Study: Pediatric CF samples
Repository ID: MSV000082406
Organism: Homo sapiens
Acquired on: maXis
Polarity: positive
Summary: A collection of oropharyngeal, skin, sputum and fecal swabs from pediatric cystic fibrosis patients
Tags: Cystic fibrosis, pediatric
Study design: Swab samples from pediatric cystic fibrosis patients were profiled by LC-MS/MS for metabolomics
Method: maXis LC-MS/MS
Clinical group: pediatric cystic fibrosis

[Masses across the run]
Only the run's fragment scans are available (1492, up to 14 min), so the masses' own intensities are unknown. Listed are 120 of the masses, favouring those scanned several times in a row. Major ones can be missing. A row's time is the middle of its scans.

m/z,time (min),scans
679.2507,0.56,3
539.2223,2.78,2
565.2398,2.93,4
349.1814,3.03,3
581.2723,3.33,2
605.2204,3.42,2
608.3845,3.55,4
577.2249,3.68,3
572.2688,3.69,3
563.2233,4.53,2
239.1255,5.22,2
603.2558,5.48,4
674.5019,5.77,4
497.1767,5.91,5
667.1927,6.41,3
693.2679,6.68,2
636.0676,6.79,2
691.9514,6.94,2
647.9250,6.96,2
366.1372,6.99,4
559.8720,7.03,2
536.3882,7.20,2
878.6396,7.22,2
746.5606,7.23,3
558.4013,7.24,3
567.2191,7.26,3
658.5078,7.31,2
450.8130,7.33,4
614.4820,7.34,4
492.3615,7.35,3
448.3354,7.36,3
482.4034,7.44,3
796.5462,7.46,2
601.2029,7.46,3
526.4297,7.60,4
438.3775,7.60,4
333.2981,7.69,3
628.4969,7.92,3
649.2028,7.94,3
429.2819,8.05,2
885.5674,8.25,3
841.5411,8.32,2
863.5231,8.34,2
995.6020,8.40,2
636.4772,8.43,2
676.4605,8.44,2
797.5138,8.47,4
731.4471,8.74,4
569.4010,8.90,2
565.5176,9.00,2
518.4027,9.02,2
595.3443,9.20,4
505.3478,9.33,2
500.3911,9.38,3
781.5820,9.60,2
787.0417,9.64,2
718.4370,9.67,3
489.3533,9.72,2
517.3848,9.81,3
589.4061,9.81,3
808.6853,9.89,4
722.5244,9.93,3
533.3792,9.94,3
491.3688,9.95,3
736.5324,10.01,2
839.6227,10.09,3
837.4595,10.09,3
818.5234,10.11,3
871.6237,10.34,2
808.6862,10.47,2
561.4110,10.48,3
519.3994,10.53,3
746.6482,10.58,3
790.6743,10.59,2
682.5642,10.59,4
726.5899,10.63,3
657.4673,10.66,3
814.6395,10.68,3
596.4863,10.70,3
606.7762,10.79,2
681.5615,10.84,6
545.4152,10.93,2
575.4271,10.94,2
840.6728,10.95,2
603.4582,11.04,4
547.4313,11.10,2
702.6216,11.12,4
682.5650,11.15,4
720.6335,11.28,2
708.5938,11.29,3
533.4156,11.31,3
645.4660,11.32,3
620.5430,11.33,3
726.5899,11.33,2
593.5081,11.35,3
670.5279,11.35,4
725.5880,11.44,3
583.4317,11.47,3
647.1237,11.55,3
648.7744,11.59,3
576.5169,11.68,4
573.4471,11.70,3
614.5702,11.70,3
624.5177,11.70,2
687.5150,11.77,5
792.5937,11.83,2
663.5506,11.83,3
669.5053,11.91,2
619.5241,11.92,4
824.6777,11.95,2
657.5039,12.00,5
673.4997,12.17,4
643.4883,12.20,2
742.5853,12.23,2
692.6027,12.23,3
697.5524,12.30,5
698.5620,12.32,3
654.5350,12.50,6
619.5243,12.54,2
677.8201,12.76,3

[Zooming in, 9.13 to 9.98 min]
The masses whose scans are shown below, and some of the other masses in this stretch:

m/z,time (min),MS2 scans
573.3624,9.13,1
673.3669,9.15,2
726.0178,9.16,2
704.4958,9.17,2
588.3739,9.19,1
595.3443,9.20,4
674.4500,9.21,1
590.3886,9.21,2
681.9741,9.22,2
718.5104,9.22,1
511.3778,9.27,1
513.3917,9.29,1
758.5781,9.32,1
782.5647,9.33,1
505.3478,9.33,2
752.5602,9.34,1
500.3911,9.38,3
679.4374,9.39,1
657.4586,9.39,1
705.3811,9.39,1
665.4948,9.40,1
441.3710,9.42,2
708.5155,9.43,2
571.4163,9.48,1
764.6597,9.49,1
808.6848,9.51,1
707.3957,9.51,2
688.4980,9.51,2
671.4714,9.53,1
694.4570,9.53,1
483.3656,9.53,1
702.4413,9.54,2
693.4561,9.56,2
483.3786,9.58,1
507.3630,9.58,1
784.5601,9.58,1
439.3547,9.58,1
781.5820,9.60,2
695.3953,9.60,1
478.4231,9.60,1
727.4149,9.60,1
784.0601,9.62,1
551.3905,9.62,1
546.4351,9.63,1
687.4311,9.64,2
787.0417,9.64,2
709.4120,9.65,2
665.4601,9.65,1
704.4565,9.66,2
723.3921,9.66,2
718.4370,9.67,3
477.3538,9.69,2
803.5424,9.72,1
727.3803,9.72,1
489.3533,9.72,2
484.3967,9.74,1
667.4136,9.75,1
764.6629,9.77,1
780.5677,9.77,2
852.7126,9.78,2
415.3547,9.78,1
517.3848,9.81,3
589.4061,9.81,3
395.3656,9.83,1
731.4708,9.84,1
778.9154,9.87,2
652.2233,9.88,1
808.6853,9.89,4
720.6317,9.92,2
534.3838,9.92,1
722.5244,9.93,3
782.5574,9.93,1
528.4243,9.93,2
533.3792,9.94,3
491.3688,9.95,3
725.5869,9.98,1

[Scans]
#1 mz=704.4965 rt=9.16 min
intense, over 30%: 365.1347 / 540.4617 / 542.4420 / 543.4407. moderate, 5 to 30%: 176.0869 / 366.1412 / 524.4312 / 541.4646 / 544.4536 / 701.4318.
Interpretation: Precursor loses C6H10O5 to 542.4420.

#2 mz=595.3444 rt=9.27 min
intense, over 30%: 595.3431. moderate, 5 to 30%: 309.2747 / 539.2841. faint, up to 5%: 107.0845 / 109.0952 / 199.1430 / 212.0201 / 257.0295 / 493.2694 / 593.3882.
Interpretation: Precursor loses C4H8 to 539.2841. By mass alone: 107.0845 C8H11+.

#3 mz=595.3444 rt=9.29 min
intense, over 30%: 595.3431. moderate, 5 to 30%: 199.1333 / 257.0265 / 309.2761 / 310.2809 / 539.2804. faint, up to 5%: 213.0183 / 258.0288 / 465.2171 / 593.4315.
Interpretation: Precursor loses C4H8 to 539.2804.

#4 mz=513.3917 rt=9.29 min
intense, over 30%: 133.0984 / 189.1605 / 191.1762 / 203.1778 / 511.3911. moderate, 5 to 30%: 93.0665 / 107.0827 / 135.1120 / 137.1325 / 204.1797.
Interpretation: Composition C33H53O4+; not identified further. Much of the strong signal is not assigned to this ion.

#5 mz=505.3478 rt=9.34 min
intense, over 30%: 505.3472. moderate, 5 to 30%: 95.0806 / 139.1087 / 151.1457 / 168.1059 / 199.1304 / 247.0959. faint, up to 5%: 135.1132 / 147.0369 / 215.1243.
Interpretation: Best ion formula, uncertain: C28H50NaO6+.

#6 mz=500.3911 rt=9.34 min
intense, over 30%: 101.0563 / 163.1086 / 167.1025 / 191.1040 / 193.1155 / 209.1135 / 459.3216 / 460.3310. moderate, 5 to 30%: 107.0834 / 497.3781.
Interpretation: Best ion formula, uncertain: C28H54NO6+. A better scan would help confirm this.

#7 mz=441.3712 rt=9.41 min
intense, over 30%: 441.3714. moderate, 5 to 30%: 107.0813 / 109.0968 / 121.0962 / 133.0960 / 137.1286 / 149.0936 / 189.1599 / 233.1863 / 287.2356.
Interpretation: Composition C30H49O2+; not identified further.

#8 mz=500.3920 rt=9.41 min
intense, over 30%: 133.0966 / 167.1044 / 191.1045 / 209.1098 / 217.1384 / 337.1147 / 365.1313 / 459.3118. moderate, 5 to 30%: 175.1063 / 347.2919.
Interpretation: Best ion formula, uncertain: C28H54NO6+. A better scan would help confirm this.

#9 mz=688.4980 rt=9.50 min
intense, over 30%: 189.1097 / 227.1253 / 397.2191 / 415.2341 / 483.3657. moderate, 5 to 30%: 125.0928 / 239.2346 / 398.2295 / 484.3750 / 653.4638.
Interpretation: Composition C37H70NO10+; not identified further. A better scan would help confirm this. Much of the strong signal is not assigned to this ion.

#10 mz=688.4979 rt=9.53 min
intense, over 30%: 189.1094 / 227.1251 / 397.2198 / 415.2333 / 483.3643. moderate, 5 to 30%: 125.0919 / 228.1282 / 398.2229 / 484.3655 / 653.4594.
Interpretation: Composition C37H70NO10+; not identified further. Much of the strong signal is not assigned to this ion.

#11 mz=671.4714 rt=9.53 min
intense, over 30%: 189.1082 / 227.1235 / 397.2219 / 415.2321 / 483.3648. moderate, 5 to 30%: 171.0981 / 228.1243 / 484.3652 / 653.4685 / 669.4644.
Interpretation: Composition C37H67O10+; not identified further. A better scan would help confirm this.

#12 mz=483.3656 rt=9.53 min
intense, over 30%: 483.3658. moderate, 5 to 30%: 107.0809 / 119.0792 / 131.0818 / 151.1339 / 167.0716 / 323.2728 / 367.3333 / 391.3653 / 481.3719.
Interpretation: Best ion formula, uncertain: C28H51O6+. Another ion of the same compound would help confirm this.

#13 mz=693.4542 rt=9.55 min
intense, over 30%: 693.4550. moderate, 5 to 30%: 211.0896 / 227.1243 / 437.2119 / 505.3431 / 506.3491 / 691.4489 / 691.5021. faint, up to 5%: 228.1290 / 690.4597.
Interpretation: Composition C37H66NaO10+; not identified further. A better scan would help confirm this.

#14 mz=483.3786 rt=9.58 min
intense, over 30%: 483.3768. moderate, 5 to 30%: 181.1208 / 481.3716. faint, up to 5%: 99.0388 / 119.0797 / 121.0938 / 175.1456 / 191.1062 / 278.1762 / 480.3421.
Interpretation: Best ion formula, uncertain: C30H52NaO3+. A better scan would help confirm this.

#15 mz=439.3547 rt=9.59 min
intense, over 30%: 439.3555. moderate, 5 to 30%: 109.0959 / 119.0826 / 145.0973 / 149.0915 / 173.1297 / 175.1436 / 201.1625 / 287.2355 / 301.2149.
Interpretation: Composition C30H47O2+; not identified further.

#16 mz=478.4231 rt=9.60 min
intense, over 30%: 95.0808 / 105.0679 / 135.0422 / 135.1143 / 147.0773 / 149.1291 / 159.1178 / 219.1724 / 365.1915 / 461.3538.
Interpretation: Best ion formula, uncertain: C30H56NO3+. A better scan would help confirm this.

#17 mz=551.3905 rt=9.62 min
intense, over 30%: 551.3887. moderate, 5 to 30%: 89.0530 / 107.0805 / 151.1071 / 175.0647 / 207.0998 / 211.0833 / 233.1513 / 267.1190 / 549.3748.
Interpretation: Best ion formula, uncertain: C30H56NaO7+. Another ion of the same compound would help confirm this.

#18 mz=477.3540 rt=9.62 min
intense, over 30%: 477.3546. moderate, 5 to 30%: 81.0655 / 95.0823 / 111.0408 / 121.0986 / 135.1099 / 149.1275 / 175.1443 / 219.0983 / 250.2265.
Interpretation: Best ion formula, uncertain: C29H49O5+. A better scan would help confirm this. Much of the strong signal is not assigned to this ion.

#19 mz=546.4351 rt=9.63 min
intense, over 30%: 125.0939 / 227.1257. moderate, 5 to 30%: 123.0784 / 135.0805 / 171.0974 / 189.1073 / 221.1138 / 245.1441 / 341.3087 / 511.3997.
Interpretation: Best ion formula, uncertain: C30H60NO7+. A better scan would help confirm this.

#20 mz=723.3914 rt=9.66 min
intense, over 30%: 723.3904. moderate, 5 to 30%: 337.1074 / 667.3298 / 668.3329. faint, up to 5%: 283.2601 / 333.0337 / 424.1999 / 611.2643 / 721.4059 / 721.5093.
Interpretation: Precursor loses C4H8 to 667.3298.

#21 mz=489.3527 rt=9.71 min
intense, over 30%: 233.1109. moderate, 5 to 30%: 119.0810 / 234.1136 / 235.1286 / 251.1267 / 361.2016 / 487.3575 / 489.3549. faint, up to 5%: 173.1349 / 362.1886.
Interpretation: Best ion formula, uncertain: C28H50NaO5+. A better scan would help confirm this. Much of the strong signal is not assigned to this ion.

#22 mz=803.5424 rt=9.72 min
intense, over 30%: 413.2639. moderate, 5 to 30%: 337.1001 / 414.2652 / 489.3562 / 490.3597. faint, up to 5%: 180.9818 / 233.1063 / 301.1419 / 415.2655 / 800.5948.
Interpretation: Composition C48H76NaO8+; not identified further. Likely class: Steroids and steroid derivatives.
Peak assignments:
  413.2639: C24H38NaO4+
  301.1419: C18H21O4+

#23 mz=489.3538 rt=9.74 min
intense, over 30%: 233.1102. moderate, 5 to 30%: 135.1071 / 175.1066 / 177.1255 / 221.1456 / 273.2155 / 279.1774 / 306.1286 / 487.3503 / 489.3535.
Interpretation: Composition C28H50NaO5+; not identified further. A better scan would help confirm this. Much of the strong signal is not assigned to this ion.

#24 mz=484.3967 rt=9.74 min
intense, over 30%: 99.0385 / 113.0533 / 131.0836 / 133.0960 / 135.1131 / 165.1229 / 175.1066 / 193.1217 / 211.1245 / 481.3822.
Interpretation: Best ion formula, uncertain: C28H54NO5+. A better scan would help confirm this.

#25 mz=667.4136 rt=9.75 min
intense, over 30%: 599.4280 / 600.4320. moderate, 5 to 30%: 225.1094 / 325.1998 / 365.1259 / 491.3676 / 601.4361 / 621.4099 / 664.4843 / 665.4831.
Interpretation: Best ion formula, uncertain: C38H60NaO8+. A better scan would help confirm this.
Peak assignments:
  621.4099: C37H58NaO6+
  325.1998: C18H29O5+
  225.1094: C10H18NaO4+

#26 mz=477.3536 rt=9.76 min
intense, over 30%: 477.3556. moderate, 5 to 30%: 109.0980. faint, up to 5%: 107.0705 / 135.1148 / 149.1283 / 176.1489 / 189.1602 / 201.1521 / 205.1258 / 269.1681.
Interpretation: Best ion formula, uncertain: C29H49O5+. A better scan would help confirm this.

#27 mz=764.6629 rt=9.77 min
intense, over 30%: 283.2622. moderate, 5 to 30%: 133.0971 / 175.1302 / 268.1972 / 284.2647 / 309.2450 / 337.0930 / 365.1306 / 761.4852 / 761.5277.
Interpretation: Best ion formula, uncertain: C43H90NO9+. A better scan would help confirm this.
Peak assignments:
  283.2622: C18H35O2+
Candidates for C43H86O9 [M+NH4]+, with the chance of each:
  CCCCCCCCCCCCCCCC(=O)OCCOCCOCCOCCOCCOCCOCCOCCCCCCCCCCCCC: 34%
  other: 66%

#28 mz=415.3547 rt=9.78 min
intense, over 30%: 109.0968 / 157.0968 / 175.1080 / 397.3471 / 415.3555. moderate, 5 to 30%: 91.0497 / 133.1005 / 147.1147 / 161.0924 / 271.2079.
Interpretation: Composition C28H47O2+; not identified further. Much of the strong signal is not assigned to this ion.

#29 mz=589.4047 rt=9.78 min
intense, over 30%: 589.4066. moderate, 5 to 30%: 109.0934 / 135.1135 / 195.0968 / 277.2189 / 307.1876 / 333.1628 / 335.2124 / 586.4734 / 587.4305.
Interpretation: Best ion formula, uncertain: C35H57O7+. A better scan would help confirm this.

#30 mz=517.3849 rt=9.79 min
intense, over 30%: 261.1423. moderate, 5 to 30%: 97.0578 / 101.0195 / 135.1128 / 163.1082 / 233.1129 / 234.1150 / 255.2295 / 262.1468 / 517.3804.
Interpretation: Composition C30H54NaO5+; not identified further. A better scan would help confirm this. Much of the strong signal is not assigned to this ion.

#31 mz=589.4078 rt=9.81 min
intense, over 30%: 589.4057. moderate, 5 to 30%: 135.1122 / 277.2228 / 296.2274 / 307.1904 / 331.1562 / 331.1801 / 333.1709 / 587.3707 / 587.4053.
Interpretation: Best ion formula, uncertain: C35H57O7+. A better scan would help confirm this.

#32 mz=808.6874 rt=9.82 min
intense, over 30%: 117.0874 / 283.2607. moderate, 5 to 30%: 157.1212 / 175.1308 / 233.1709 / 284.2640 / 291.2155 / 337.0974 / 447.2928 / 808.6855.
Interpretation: Best ion formula, uncertain: C45H94NO10+. A better scan would help confirm this.

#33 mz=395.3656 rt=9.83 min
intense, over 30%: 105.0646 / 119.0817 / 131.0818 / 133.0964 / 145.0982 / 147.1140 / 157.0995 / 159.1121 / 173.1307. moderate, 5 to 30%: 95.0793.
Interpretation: Best ion formula, uncertain: C29H47+. Much of the strong signal is not assigned to this ion.

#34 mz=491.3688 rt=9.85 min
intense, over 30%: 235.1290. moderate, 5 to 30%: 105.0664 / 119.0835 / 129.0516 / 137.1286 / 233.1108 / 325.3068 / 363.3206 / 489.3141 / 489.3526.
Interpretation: Best ion formula, uncertain: C28H52NaO5+.
Peak assignments:
  363.3206: C22H44NaO2+
  235.1290: C12H20NaO3+
  129.0516: C4H10NaO3+

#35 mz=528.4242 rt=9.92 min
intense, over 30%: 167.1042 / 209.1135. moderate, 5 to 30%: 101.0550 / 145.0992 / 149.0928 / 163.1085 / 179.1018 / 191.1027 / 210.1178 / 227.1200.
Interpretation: Best ion formula, uncertain: C30H58NO6+. A better scan would help confirm this. Much of the strong signal is not assigned to this ion.

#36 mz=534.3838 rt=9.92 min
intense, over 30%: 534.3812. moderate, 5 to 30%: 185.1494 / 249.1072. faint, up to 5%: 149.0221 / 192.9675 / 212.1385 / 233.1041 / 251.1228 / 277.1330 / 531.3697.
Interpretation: No confident match or formula.

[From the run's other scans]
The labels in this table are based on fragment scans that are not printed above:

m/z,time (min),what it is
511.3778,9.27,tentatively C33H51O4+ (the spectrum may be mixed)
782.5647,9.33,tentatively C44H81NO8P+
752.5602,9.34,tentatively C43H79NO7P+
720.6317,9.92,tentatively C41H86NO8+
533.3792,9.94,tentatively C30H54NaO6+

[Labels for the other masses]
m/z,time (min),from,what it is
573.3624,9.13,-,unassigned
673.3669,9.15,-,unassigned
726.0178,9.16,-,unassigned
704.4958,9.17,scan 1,unassigned
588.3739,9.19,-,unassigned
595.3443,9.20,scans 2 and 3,unassigned
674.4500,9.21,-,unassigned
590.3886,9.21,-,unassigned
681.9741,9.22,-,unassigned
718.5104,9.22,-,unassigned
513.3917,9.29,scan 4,probably C33H53O4+ (the spectrum may be mixed)
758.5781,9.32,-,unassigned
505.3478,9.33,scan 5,tentatively C28H50NaO6+
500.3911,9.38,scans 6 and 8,tentatively C28H54NO6+
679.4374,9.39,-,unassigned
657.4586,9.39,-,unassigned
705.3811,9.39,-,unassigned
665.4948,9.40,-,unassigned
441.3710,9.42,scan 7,probably C30H49O2+
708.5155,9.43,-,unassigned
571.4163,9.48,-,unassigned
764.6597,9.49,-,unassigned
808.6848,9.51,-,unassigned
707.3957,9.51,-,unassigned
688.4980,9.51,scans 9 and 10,probably C37H70NO10+ (the spectrum may be mixed)
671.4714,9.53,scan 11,probably C37H67O10+
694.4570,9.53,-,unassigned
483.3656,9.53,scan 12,tentatively C28H51O6+
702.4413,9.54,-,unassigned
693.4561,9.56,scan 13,probably C37H66NaO10+
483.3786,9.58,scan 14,tentatively C30H52NaO3+
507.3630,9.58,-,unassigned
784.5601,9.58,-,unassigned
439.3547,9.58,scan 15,probably C30H47O2+
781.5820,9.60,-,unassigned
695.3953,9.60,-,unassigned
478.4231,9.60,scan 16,tentatively C30H56NO3+
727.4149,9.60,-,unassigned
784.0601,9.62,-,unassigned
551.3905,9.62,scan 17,tentatively C30H56NaO7+
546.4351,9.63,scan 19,tentatively C30H60NO7+
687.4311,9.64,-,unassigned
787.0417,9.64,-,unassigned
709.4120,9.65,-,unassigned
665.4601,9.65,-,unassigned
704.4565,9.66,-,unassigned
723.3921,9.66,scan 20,unassigned
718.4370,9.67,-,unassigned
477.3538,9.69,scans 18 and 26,tentatively C29H49O5+ (the spectrum may be mixed)
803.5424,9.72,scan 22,C48H76NaO8+
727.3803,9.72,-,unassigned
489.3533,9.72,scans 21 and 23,tentatively C28H50NaO5+ (the spectrum may be mixed)
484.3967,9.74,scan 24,tentatively C28H54NO5+
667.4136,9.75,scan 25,tentatively C38H60NaO8+
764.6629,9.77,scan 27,tentatively C43H90NO9+
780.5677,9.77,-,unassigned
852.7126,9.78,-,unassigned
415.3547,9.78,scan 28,probably C28H47O2+ (the spectrum may be mixed)
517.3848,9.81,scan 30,probably C30H54NaO5+ (the spectrum may be mixed)
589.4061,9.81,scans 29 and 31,tentatively C35H57O7+
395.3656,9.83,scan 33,tentatively C29H47+ (the spectrum may be mixed)
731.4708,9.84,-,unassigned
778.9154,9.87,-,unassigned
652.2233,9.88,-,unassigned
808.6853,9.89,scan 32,tentatively C45H94NO10+
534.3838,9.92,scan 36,unassigned
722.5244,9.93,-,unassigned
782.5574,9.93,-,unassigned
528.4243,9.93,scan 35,tentatively C30H58NO6+ (the spectrum may be mixed)
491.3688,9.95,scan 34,tentatively C28H52NaO5+
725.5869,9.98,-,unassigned